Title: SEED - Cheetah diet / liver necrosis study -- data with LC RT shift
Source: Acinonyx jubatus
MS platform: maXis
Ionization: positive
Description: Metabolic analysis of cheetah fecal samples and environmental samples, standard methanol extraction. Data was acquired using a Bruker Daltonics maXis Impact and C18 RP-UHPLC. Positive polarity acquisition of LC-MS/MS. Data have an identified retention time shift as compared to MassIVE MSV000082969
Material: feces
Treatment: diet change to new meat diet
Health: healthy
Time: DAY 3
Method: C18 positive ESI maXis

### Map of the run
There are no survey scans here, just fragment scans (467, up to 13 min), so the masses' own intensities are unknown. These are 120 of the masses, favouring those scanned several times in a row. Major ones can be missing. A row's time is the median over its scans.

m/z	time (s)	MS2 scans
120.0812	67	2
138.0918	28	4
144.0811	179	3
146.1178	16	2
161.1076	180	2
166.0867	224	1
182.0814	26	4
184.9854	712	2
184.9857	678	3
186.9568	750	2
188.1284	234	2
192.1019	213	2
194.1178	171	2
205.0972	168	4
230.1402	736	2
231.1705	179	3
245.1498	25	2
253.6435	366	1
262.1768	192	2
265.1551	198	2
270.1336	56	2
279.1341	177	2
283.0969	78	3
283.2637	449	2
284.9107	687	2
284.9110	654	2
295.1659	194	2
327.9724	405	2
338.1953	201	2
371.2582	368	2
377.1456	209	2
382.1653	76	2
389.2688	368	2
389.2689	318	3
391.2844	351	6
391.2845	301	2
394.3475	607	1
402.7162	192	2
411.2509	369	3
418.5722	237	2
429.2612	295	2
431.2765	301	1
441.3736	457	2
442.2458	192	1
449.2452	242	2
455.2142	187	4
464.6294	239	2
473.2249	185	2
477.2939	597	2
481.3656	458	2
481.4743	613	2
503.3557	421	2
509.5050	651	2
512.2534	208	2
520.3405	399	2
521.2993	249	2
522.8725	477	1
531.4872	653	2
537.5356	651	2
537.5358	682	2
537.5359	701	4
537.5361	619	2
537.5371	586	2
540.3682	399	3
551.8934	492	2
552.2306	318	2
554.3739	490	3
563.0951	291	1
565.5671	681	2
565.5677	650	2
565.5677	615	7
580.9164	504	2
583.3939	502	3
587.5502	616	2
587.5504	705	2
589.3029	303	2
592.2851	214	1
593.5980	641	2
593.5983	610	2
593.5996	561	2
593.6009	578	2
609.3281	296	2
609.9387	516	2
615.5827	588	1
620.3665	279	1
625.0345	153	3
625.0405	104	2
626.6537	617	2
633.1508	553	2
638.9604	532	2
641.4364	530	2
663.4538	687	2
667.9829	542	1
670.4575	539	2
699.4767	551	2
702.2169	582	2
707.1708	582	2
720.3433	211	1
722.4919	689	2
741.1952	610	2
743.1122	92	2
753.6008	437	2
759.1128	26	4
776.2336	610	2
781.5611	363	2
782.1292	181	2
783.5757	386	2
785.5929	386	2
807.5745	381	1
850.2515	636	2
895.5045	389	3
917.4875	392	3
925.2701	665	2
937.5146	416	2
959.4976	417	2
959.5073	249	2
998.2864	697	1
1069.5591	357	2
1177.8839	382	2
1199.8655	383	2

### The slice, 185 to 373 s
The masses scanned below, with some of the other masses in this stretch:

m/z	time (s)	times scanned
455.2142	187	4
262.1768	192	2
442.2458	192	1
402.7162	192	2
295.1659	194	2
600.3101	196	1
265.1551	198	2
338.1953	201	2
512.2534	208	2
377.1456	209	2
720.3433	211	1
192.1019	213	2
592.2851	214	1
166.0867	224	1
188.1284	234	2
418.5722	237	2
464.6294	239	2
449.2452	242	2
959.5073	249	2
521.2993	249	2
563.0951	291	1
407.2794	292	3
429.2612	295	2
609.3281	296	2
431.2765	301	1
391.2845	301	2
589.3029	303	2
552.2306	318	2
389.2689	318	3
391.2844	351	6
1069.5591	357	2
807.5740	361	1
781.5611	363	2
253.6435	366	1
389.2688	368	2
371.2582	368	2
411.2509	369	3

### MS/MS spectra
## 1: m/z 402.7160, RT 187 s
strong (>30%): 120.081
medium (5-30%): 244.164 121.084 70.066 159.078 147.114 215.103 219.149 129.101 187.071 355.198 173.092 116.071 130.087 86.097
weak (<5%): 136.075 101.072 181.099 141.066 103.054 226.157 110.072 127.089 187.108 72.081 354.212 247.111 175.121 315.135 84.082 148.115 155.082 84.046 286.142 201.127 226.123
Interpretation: Low-mass fragments fit 173.092 C7H13N2O3+, 120.081 C8H10N+, 116.071 C5H10NO2+, 86.097 C5H12N+, 70.066 C4H8N+. Often a marker: 120.081 (phenylalanine immonium); isomers are possible. No confident formula. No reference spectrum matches.

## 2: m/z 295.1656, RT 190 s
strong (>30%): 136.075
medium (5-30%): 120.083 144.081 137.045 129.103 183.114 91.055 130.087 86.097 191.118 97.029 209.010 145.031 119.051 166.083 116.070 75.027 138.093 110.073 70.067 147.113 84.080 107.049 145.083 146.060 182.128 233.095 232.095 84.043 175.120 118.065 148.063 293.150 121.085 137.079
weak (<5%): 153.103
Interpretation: The ion is C15H23N2O4+.

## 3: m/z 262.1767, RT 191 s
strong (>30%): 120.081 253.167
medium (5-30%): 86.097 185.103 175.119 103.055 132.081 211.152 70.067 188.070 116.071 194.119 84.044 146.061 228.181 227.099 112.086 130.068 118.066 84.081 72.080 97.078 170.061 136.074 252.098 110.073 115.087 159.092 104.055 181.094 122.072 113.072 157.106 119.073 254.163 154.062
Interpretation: Low-mass fragments fit 116.071 C5H10NO2+, 115.087 C5H11N2O+, 113.072 C5H9N2O+, 84.081 C5H10N+, 72.080 C4H10N+. No confident formula. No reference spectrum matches.

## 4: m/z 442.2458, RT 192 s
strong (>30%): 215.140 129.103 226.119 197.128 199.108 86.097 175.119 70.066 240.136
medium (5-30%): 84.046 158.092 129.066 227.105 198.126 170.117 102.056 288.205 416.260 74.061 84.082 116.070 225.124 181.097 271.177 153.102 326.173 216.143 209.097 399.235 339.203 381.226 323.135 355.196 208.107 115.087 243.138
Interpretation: Low-mass fragments fit 153.102 C8H13N2O+, 129.103 C6H13N2O+, 129.066 C5H9N2O2+, 116.070 C5H10NO2+, 115.087 C5H11N2O+, 102.056 C4H8NO2+, 86.097 C5H12N+. Often a marker: 86.097 (leucine or isoleucine immonium); isomers are possible. No confident formula. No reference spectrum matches.

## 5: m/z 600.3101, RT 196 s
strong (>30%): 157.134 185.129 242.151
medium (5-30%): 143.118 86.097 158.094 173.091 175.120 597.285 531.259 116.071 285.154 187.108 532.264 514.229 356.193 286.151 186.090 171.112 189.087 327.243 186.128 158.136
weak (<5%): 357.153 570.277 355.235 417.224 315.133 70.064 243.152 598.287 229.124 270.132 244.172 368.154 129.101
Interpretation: Low-mass fragments fit 157.134 C8H17N2O+, 143.118 C7H15N2O+, 116.071 C5H10NO2+, 86.097 C5H12N+. Often a marker: 86.097 (leucine or isoleucine immonium); isomers are possible. No confident formula. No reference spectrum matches.

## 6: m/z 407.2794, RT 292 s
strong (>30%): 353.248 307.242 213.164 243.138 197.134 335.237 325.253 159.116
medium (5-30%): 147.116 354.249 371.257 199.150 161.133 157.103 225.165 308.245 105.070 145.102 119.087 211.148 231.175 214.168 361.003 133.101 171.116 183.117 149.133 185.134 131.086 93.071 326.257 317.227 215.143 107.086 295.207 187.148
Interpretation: 3-alpha-7-beta-12-keto, C24H38O5, [M+H]+, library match (level 2). SMILES CC(CCC(=O)O)C1CCC2C3C(O)CC4CC(O)CCC4(C)C3CC(=O)C12C. Belongs to Lipids and lipid-like molecules > Steroids and steroid derivatives.
Assigned peaks: 105.070 = C8H9+ | 107.086 = C8H11+ | 119.087 = C9H11+ | 131.086 = C10H11+ | 133.101 = C10H13+ | 145.102 = C11H13+ | 147.116 = C11H15+ | 149.133 = C11H17+ | 157.103 = C12H13+ | 161.133 = C12H17+ | 183.117 = C14H15+ | 185.134 = C14H17+ | 187.148 = C14H19+ | 197.134 = C15H17+ | 211.148 = C16H19+ | 213.164 = C16H21+ (loss of C8H18O5) | 215.143 = C15H19O+ (loss of C9H20O4) | 231.175 = C16H23O+ (loss of C8H16O4) | 295.207 = C21H27O+ | 307.242 = C23H31+ | 317.227 = C24H29+ | 325.253 = C23H33O+ | 335.237 = C24H31O+ | 353.248 = C24H33O2+ (loss of 3 H2O)

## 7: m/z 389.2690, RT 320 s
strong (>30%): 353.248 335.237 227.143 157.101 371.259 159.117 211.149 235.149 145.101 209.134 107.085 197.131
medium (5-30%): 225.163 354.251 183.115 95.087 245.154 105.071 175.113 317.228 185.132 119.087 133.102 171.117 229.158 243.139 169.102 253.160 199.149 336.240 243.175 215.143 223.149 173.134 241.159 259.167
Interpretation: The ion is C24H37O4+. Class: Steroids and steroid derivatives.
Assigned peaks: 95.087 = C7H11+ | 105.071 = C8H9+ | 107.085 = C8H11+ | 133.102 = C10H13+ | 145.101 = C11H13+ | 157.101 = C12H13+ | 159.117 = C12H15+ | 169.102 = C13H13+ | 171.117 = C13H15+ | 173.134 = C13H17+ | 185.132 = C14H17+ | 199.149 = C15H19+ (loss of C9H18O4) | 209.134 = C16H17+ | 211.149 = C16H19+ (loss of C8H18O4) | 215.143 = C15H19O+ (loss of C9H18O3) | 227.143 = C16H19O+ (loss of C8H18O3) | 241.159 = C17H21O+ (loss of C7H16O3) | 243.139 = C16H19O2+ (loss of C8H18O2) | 243.175 = C17H23O+ (loss of C7H14O3) | 245.154 = C16H21O2+ (loss of C8H16O2) | 317.228 = C24H29+ | 335.237 = C24H31O+ (loss of 3 H2O) | 353.248 = C24H33O2+ (loss of 2 H2O) | 371.259 = C24H35O3+ (loss of H2O)

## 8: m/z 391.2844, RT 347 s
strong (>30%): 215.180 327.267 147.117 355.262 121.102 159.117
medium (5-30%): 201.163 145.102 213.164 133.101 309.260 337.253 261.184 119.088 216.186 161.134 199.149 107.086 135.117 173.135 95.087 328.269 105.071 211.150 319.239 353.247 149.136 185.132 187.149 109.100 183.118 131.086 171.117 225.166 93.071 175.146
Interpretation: 12-Ketolithocholic acid, C24H38O4, [M+H]+, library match (level 2). SMILES C12CCC3CC(O)CCC3(C)C1CC(=O)C1(C)C(C(C)CCC(=O)O)CCC21. Compound class: Lipids and lipid-like molecules / Steroids and steroid derivatives.
Assigned peaks: 105.071 = C8H9+ | 107.086 = C8H11+ | 121.102 = C9H13+ | 131.086 = C10H11+ | 133.101 = C10H13+ | 135.117 = C10H15+ | 145.102 = C11H13+ | 147.117 = C11H15+ | 159.117 = C12H15+ | 171.117 = C13H15+ | 187.149 = C14H19+ | 199.149 = C15H19+ (loss of C9H20O4) | 213.164 = C16H21+ (loss of C8H18O4) | 215.180 = C16H23+ (loss of C8H16O4) | 309.260 = C23H33+ | 337.253 = C24H33O+ (loss of 3 H2O)

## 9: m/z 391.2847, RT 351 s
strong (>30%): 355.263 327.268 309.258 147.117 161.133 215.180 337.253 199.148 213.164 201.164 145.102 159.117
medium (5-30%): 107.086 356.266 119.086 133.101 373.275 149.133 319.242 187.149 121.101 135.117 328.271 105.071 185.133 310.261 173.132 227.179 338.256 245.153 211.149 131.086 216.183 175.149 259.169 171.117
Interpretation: Putatively 12-Ketolithocholic acid (C24H38O4, [M+H]+): CC(CCC(=O)O)C1CCC2C3CCC4CC(O)CCC4(C)C3CC(=O)C12C. (Lipids and lipid-like molecules / Steroids and steroid derivatives).
Assigned peaks: 105.071 = C8H9+ | 107.086 = C8H11+ | 119.086 = C9H11+ | 121.101 = C9H13+ | 131.086 = C10H11+ | 133.101 = C10H13+ | 135.117 = C10H15+ | 145.102 = C11H13+ | 147.117 = C11H15+ | 149.133 = C11H17+ | 159.117 = C12H15+ | 161.133 = C12H17+ | 171.117 = C13H15+ | 173.132 = C13H17+ | 175.149 = C13H19+ | 185.133 = C14H17+ | 187.149 = C14H19+ | 199.148 = C15H19+ (loss of C9H20O4) | 201.164 = C15H21+ (loss of C9H18O4) | 211.149 = C16H19+ | 213.164 = C16H21+ (loss of C8H18O4) | 215.180 = C16H23+ (loss of C8H16O4) | 227.179 = C17H23+ (loss of C7H16O4) | 245.153 = C16H21O2+ (loss of C8H18O2) | 309.258 = C23H33+ | 319.242 = C24H31+ | 327.268 = C23H35O+ (loss of CH2O2 + H2O) | 337.253 = C24H33O+ (loss of 3 H2O) | 355.263 = C24H35O2+ (loss of 2 H2O) | 373.275 = C24H37O3+ (loss of H2O)

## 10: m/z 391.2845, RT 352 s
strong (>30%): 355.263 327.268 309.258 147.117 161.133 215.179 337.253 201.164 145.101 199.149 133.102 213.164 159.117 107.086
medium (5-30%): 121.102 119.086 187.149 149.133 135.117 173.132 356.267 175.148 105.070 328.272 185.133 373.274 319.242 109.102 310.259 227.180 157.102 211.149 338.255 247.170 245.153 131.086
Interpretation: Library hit: 12-Ketolithocholic acid; C24H38O4; [M+H]+; CC(CCC(=O)O)C1CCC2C3CCC4CC(O)CCC4(C)C3CC(=O)C12C. Compound class: Lipids and lipid-like molecules / Steroids and steroid derivatives.
Assigned peaks: 105.070 = C8H9+ | 107.086 = C8H11+ | 109.102 = C8H13+ | 119.086 = C9H11+ | 121.102 = C9H13+ | 131.086 = C10H11+ | 133.102 = C10H13+ | 135.117 = C10H15+ | 145.101 = C11H13+ | 147.117 = C11H15+ | 149.133 = C11H17+ | 157.102 = C12H13+ | 159.117 = C12H15+ | 161.133 = C12H17+ | 173.132 = C13H17+ | 175.148 = C13H19+ | 185.133 = C14H17+ | 187.149 = C14H19+ | 199.149 = C15H19+ (loss of C9H20O4) | 201.164 = C15H21+ (loss of C9H18O4) | 211.149 = C16H19+ | 213.164 = C16H21+ (loss of C8H18O4) | 215.179 = C16H23+ (loss of C8H16O4) | 227.180 = C17H23+ (loss of C7H16O4) | 247.170 = C16H23O2+ (loss of C8H16O2) | 309.258 = C23H33+ | 319.242 = C24H31+ | 327.268 = C23H35O+ (loss of CH2O2 + H2O) | 337.253 = C24H33O+ (loss of 3 H2O) | 355.263 = C24H35O2+ (loss of 2 H2O) | 373.274 = C24H37O3+ (loss of H2O)

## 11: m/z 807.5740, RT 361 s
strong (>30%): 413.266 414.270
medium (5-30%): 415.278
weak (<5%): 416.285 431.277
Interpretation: The ion is C48H80NaO8+. Class: Steroids and steroid derivatives.
Assigned peaks: 413.266 = C24H38NaO4+
Possible structures for C24H40O4 [2M+Na]+ (probability): ChenoDeoxyCholic acid, CC(CCC(=O)O)C1CCC2C3C(O)CC4CC(O)CCC4(C)C3CCC12C: 12% | Hyodeoxycholic acid, CC(CCC(=O)O)C1CCC2C3CC(O)C4CC(O)CCC4(C)C3CCC12C: 9% | CC(CCC(=O)O)C1CCC2C3CCC4CC(O)CCC4(C)C3C(O)CC12C: 7% | Isodeoxycholic acid, CC(CCC(=O)O)C1CCC2C3C(O)CC4CCCCC4(C)C3CC(O)C12C: 3% | other: 69%

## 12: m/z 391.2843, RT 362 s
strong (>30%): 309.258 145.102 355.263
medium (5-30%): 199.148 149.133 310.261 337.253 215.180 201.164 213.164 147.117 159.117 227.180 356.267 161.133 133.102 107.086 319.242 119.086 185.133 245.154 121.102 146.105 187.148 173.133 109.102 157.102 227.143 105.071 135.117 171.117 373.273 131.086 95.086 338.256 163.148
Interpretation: 12-Ketolithocholic acid, C24H38O4, [M+H]+, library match (level 2). SMILES C1C(O)CCC2(C)C1CCC1C2CC(=O)C2(C)C(C(C)CCC(=O)O)CCC12. Compound class: Steroids and steroid derivatives.
Assigned peaks: 95.086 = C7H11+ | 105.071 = C8H9+ | 107.086 = C8H11+ | 109.102 = C8H13+ | 119.086 = C9H11+ | 121.102 = C9H13+ | 131.086 = C10H11+ | 133.102 = C10H13+ | 135.117 = C10H15+ | 145.102 = C11H13+ | 147.117 = C11H15+ | 149.133 = C11H17+ | 157.102 = C12H13+ | 159.117 = C12H15+ | 161.133 = C12H17+ | 163.148 = C12H19+ | 171.117 = C13H15+ | 173.133 = C13H17+ | 185.133 = C14H17+ | 187.148 = C14H19+ | 199.148 = C15H19+ (loss of C9H20O4) | 201.164 = C15H21+ (loss of C9H18O4) | 213.164 = C16H21+ (loss of C8H18O4) | 215.180 = C16H23+ (loss of C8H16O4) | 227.180 = C17H23+ (loss of C7H16O4) | 245.154 = C16H21O2+ (loss of C8H18O2) | 309.258 = C23H33+ | 319.242 = C24H31+ | 337.253 = C24H33O+ (loss of 3 H2O) | 355.263 = C24H35O2+ (loss of 2 H2O) | 373.273 = C24H37O3+ (loss of H2O)

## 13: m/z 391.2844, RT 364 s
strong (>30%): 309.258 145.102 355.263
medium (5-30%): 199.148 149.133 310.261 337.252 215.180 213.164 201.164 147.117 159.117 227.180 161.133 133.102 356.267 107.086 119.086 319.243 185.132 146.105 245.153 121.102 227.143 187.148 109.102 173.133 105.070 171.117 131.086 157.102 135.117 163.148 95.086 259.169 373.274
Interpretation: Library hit: 12-Ketolithocholic acid; C24H38O4; [M+H]+; CC(CCC(=O)O)C1CCC2C3CCC4CC(O)CCC4(C)C3CC(=O)C12C. Belongs to Lipids and lipid-like molecules / Steroids and steroid derivatives.
Assigned peaks: 95.086 = C7H11+ | 105.070 = C8H9+ | 107.086 = C8H11+ | 109.102 = C8H13+ | 119.086 = C9H11+ | 121.102 = C9H13+ | 131.086 = C10H11+ | 133.102 = C10H13+ | 135.117 = C10H15+ | 145.102 = C11H13+ | 147.117 = C11H15+ | 149.133 = C11H17+ | 157.102 = C12H13+ | 159.117 = C12H15+ | 161.133 = C12H17+ | 163.148 = C12H19+ | 171.117 = C13H15+ | 173.133 = C13H17+ | 185.132 = C14H17+ | 187.148 = C14H19+ | 199.148 = C15H19+ (loss of C9H20O4) | 201.164 = C15H21+ (loss of C9H18O4) | 213.164 = C16H21+ (loss of C8H18O4) | 215.180 = C16H23+ (loss of C8H16O4) | 227.180 = C17H23+ (loss of C7H16O4) | 245.153 = C16H21O2+ (loss of C8H18O2) | 259.169 = C17H23O2+ (loss of C7H16O2) | 309.258 = C23H33+ | 319.243 = C24H31+ | 337.252 = C24H33O+ (loss of 3 H2O) | 355.263 = C24H35O2+ (loss of 2 H2O) | 373.274 = C24H37O3+ (loss of H2O)

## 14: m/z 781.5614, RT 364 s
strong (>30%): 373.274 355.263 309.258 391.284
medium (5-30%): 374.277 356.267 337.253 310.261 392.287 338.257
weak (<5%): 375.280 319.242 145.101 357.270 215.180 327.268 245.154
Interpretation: The ion is C48H77O8+. Class: Steroids and steroid derivatives.
Assigned peaks: 309.258 = C23H33+ | 337.253 = C24H33O+ | 355.263 = C24H35O2+ | 373.274 = C24H37O3+ | 391.284 = C24H39O4+

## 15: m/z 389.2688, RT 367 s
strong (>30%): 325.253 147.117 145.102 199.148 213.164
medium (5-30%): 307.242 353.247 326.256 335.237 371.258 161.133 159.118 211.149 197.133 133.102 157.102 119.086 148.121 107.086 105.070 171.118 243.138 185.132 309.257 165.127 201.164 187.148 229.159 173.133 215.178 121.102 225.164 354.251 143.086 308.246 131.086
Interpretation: The ion is C24H37O4+. Class: Steroids and steroid derivatives.
Assigned peaks: 105.070 = C8H9+ | 107.086 = C8H11+ | 119.086 = C9H11+ | 121.102 = C9H13+ | 131.086 = C10H11+ | 133.102 = C10H13+ | 143.086 = C11H11+ | 145.102 = C11H13+ | 147.117 = C11H15+ | 157.102 = C12H13+ | 159.118 = C12H15+ | 161.133 = C12H17+ | 165.127 = C11H17O+ | 171.118 = C13H15+ | 173.133 = C13H17+ | 185.132 = C14H17+ | 187.148 = C14H19+ | 197.133 = C15H17+ (loss of C9H20O4) | 199.148 = C15H19+ (loss of C9H18O4) | 201.164 = C15H21+ (loss of C9H16O4) | 211.149 = C16H19+ (loss of C8H18O4) | 213.164 = C16H21+ (loss of C8H16O4) | 225.164 = C17H21+ (loss of C7H16O4) | 229.159 = C16H21O+ (loss of C8H16O3) | 243.138 = C16H19O2+ (loss of C8H18O2) | 307.242 = C23H31+ | 309.257 = C23H33+ (loss of CH4O4) | 325.253 = C23H33O+ (loss of CH2O2 + H2O) | 335.237 = C24H31O+ (loss of 3 H2O) | 353.247 = C24H33O2+ (loss of 2 H2O) | 371.258 = C24H35O3+ (loss of H2O)

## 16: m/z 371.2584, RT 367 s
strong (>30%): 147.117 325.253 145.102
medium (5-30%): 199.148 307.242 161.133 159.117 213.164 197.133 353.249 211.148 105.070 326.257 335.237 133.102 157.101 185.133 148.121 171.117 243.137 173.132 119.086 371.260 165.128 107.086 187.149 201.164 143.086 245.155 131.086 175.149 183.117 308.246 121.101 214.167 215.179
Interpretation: The ion is C24H35O3+. Class: Steroids and steroid derivatives.
Assigned peaks: 105.070 = C8H9+ | 107.086 = C8H11+ | 119.086 = C9H11+ | 121.101 = C9H13+ | 131.086 = C10H11+ | 133.102 = C10H13+ | 143.086 = C11H11+ | 145.102 = C11H13+ | 147.117 = C11H15+ | 157.101 = C12H13+ | 159.117 = C12H15+ | 161.133 = C12H17+ | 165.128 = C11H17O+ | 171.117 = C13H15+ | 173.132 = C13H17+ (loss of C11H18O3) | 175.149 = C13H19+ (loss of C11H16O3) | 183.117 = C14H15+ (loss of C10H20O3) | 185.133 = C14H17+ (loss of C10H18O3) | 187.149 = C14H19+ (loss of C10H16O3) | 197.133 = C15H17+ (loss of C9H18O3) | 199.148 = C15H19+ (loss of C9H16O3) | 201.164 = C15H21+ (loss of C9H14O3) | 211.148 = C16H19+ (loss of C8H16O3) | 213.164 = C16H21+ (loss of C8H14O3) | 245.155 = C16H21O2+ (loss of C8H14O) | 307.242 = C23H31+ (loss of CH2O2 + H2O) | 325.253 = C23H33O+ (loss of CH2O2) | 335.237 = C24H31O+ (loss of 2 H2O) | 353.249 = C24H33O2+ (loss of H2O) | 371.260 = C24H35O3+ precursor

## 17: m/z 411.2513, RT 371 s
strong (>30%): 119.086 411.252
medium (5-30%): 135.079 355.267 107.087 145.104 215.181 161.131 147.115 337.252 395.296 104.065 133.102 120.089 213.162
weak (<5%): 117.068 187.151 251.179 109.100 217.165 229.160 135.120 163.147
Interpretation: Likely formula C24H36O4 ([M+Na]+, ion C24H36NaO4+). Class: Steroids and steroid derivatives.
Assigned peaks: 107.087 = C8H11+ | 119.086 = C9H11+ | 133.102 = C10H13+ | 215.181 = C16H23+ (loss of C8H13NaO4) | 337.252 = C22H34NaO+ (loss of C2H2O3) | 411.252 = C24H36NaO4+ precursor
Possible structures for C24H36O4 [M+Na]+ (probability): 3,12-Diketocholanic acid, CC(CCC(=O)O)C1CCC2C3CCC4CC(=O)CCC4(C)C3CC(=O)C12C: 45% | 7alpha-hydroxy-3-oxochol-4-en-24-oate, CC(CCC(=O)O)C1CCC2C3C(O)CC4=CC(=O)CCC4(C)C3CCC12C: 23% | 3,6-Diketocholanic acid, CC(CCC(=O)O)C1CCC2C3CC(=O)C4CC(=O)CCC4(C)C3CCC12C: 8% | other: 24%

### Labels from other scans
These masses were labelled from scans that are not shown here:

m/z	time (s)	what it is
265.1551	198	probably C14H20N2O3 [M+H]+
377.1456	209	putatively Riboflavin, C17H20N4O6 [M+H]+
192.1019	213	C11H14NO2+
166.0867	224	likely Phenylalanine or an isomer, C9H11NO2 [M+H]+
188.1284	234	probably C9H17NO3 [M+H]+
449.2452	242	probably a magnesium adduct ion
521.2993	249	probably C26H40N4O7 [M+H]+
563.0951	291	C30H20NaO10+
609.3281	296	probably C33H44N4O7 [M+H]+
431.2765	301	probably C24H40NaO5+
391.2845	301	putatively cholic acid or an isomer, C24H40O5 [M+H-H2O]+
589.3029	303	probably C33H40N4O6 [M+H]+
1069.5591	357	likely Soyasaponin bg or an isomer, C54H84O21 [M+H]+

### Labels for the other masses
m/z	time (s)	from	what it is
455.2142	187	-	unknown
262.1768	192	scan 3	unknown
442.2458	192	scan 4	unknown
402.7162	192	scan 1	unknown
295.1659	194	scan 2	probably C15H23N2O4+
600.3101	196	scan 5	unknown
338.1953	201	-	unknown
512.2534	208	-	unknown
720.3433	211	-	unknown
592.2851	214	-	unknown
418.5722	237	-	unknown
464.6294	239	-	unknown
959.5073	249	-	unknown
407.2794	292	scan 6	putatively 3-alpha-7-beta-12-keto, C24H38O5 [M+H]+
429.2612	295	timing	probably [M+Na]+ of the molecule that gives 407.2794 (putatively 3-alpha-7-beta-12-keto)
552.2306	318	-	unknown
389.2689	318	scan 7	C24H37O4+
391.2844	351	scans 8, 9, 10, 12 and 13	putatively 12-Ketolithocholic acid, C24H38O4 [M+H]+
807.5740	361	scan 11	C48H80NaO8+
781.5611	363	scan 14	C48H77O8+
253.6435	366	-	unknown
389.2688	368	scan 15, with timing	probably [M+H]+ of the molecule that gives 411.2509 (C24H36O4)
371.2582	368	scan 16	C24H35O3+
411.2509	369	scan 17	probably C24H36O4 [M+Na]+

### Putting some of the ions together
- At 292 s, 2 masses probably come from one molecule, putatively 3-alpha-7-beta-12-keto (C24H38O5): 407.2794 [M+H]+ and 429.2612 [M+Na]+.
- At 369 s, 2 masses probably come from one molecule, C24H36O4: 411.2509 [M+Na]+ and 389.2688 [M+H]+.